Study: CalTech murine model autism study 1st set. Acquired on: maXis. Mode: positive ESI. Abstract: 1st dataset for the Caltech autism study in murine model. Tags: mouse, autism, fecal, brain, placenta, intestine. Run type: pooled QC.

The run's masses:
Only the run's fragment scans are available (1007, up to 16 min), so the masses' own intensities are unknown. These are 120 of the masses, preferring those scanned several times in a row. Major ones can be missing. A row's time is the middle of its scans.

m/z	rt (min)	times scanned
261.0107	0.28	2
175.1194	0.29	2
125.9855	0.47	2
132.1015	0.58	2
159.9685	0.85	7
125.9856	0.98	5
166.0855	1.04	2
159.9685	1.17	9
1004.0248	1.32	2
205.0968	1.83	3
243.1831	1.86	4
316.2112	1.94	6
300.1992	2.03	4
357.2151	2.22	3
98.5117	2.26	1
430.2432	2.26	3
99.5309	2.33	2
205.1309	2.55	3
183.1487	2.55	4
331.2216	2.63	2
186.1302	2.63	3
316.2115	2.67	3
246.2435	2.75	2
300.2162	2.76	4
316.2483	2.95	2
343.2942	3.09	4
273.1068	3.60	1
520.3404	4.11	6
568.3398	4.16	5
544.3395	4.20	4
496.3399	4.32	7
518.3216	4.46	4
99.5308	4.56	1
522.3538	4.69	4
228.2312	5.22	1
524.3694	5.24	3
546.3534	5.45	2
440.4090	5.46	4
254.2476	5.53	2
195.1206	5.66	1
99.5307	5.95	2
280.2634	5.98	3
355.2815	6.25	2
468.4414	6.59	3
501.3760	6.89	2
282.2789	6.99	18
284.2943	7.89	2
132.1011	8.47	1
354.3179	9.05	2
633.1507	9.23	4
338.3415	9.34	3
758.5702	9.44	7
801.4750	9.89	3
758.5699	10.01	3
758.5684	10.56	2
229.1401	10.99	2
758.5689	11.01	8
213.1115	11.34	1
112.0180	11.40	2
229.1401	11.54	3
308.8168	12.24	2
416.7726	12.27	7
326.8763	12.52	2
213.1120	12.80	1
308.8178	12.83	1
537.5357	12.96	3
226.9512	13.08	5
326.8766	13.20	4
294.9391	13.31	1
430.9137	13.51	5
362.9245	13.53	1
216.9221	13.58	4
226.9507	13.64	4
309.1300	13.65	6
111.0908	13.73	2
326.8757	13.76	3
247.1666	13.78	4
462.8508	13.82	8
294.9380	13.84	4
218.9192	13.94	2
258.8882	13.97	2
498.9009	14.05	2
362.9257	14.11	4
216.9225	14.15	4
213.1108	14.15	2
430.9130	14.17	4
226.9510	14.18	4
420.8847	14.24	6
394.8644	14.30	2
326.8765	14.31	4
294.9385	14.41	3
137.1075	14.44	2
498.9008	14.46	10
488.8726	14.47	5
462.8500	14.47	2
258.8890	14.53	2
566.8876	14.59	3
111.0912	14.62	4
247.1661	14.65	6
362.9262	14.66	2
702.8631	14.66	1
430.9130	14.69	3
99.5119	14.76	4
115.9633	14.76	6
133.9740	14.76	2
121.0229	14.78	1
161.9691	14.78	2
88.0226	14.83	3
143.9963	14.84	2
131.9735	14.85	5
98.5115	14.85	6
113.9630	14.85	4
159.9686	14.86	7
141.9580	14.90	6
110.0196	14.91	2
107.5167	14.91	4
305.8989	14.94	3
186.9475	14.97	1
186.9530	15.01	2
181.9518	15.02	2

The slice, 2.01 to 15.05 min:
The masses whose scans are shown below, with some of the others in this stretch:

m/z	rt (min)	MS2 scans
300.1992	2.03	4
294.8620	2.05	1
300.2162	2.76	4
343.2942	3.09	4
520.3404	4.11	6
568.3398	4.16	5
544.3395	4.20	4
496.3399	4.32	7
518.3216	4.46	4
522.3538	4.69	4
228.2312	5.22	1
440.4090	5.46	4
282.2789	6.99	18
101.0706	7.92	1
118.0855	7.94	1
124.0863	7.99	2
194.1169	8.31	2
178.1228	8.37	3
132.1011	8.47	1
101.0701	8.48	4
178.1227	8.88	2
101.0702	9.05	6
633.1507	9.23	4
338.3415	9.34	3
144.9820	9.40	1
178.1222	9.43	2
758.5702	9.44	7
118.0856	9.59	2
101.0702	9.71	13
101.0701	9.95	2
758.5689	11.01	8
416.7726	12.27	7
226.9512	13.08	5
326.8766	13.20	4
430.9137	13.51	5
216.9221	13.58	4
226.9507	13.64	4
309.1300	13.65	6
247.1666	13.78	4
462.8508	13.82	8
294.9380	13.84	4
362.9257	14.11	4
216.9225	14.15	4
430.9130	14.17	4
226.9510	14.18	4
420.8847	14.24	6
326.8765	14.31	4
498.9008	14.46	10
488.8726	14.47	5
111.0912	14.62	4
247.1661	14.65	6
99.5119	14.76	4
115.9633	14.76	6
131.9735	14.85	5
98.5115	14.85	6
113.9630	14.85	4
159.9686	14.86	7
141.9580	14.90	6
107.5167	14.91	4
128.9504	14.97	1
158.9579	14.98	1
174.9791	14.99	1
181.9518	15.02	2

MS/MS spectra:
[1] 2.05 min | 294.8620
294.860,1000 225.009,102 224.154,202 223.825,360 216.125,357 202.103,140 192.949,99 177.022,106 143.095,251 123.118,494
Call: Not annotated.

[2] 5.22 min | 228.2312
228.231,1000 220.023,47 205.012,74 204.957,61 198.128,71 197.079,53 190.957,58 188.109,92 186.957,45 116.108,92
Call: Ion formula probably C14H30NO+. This scan alone may not settle the call.

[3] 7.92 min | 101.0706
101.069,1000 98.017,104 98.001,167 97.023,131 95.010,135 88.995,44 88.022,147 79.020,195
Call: Ion formula probably C4H9N2O+. This scan alone may not settle the call.

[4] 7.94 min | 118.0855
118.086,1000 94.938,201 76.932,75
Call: Ion formula probably C5H12NO2+.

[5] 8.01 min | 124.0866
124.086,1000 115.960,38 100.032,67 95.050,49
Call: C6H10N3+; most likely C6H9N3 as [M+H]+. No structure assigned.

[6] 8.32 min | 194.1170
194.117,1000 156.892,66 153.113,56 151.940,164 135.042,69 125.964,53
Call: C11H16NO2+; most likely C11H15NO2 as [M+H]+. No structure assigned.

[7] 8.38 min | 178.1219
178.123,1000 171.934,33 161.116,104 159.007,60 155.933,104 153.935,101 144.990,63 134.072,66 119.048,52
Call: Ion formula probably C11H16NO+.

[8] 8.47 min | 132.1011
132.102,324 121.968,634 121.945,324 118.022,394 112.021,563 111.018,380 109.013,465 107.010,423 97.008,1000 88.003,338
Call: Ion formula probably C6H14NO2+. This scan alone may not settle the call. Much of the strong signal is not assigned to this ion.

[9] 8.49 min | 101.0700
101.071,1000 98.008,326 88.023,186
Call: Ion formula C4H9N2O+; adduct and structure open. This scan alone may not settle the call.

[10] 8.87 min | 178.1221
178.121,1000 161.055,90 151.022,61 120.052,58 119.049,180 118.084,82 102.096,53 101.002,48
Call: Ion formula probably C11H16NO+.

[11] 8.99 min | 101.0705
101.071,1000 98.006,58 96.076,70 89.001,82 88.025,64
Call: Ion formula probably C4H9N2O+.

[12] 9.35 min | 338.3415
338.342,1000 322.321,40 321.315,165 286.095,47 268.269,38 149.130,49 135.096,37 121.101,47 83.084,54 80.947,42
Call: Ion formula probably C22H44NO+.

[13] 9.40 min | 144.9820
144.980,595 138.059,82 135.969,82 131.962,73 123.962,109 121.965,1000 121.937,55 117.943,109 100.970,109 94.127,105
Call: Reads as inorganic or metal-containing ion.

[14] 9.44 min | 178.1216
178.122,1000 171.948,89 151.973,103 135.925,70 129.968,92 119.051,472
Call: Ion formula C11H16NO+; adduct and structure open. This scan alone may not settle the call.

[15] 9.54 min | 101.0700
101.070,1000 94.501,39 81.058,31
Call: Ion formula probably C4H9N2O+. This scan alone may not settle the call.

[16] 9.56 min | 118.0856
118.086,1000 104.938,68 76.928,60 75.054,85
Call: Ion formula probably C5H12NO2+. This scan alone may not settle the call.

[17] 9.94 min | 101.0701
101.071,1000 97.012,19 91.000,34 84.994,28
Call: Ion formula probably C4H9N2O+.

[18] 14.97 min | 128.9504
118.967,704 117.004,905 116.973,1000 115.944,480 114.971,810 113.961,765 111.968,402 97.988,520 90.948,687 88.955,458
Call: Ion formula probably C2H3Cl2O2+. Much of the strong signal is not assigned to this ion.

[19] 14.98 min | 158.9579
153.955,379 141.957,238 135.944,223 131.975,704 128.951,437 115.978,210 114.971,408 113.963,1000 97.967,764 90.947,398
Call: Reads as inorganic or metal-containing ion.

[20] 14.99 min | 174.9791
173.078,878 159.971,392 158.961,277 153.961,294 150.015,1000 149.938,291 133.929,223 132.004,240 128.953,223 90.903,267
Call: Unknown.

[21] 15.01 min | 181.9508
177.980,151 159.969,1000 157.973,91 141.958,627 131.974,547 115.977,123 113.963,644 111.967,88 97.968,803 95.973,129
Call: Reads as inorganic or metal-containing ion.

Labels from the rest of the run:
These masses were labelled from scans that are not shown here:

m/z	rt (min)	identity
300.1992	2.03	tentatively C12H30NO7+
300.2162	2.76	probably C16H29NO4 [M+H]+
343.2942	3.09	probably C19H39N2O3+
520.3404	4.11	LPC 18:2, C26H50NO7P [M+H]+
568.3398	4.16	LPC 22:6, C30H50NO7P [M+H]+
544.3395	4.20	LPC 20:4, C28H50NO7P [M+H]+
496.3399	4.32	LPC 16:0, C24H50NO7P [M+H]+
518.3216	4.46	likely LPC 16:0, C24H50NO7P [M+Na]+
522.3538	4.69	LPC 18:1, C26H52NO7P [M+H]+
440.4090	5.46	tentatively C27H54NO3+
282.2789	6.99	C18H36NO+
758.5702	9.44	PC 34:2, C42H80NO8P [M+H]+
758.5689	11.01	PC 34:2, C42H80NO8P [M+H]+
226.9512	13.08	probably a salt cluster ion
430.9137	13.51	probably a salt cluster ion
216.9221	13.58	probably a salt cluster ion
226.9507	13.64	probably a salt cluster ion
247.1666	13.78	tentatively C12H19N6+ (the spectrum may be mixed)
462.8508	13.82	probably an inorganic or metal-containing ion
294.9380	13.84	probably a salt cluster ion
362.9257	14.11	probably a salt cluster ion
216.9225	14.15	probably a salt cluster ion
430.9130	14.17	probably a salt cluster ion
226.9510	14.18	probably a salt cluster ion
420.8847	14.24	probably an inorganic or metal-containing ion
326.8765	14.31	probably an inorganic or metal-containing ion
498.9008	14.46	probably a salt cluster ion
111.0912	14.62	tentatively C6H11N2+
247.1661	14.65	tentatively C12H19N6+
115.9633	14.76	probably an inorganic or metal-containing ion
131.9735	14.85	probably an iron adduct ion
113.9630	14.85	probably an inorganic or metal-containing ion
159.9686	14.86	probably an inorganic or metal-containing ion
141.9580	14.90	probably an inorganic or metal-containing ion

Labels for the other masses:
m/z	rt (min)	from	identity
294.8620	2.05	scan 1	no label
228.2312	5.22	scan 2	tentatively C14H30NO+
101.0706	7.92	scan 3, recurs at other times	tentatively C4H9N2O+ (perhaps background, or a peak's tail)
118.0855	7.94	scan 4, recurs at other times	tentatively C5H12NO2+ (perhaps background, or a peak's tail)
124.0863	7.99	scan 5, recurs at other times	probably C6H9N3 [M+H]+ (perhaps background, or a peak's tail)
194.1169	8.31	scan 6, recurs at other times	probably C11H15NO2 [M+H]+ (perhaps background, or a peak's tail)
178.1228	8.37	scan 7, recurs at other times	tentatively C11H16NO+ (perhaps background, or a peak's tail)
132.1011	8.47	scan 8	tentatively C6H14NO2+ (the spectrum may be mixed)
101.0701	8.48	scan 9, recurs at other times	probably C4H9N2O+ (perhaps background, or a peak's tail)
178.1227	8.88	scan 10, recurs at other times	tentatively C11H16NO+ (perhaps background, or a peak's tail)
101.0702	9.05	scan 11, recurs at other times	tentatively C4H9N2O+ (perhaps background, or a peak's tail)
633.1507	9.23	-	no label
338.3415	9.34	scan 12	tentatively C22H44NO+
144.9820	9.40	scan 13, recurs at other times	probably an inorganic or metal-containing ion (perhaps background, or a peak's tail)
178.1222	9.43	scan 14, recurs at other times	probably C11H16NO+ (perhaps background, or a peak's tail)
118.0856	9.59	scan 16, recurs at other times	tentatively C5H12NO2+ (perhaps background, or a peak's tail)
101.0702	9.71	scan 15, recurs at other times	tentatively C4H9N2O+ (perhaps background, or a peak's tail)
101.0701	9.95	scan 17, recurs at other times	tentatively C4H9N2O+ (perhaps background, or a peak's tail)
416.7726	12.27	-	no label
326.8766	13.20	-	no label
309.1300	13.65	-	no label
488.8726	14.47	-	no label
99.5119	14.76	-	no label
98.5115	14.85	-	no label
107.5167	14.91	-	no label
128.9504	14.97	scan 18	tentatively C2H3Cl2O2+ (the spectrum may be mixed)
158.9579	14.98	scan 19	probably an inorganic or metal-containing ion
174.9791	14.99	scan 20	no label
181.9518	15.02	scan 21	probably an inorganic or metal-containing ion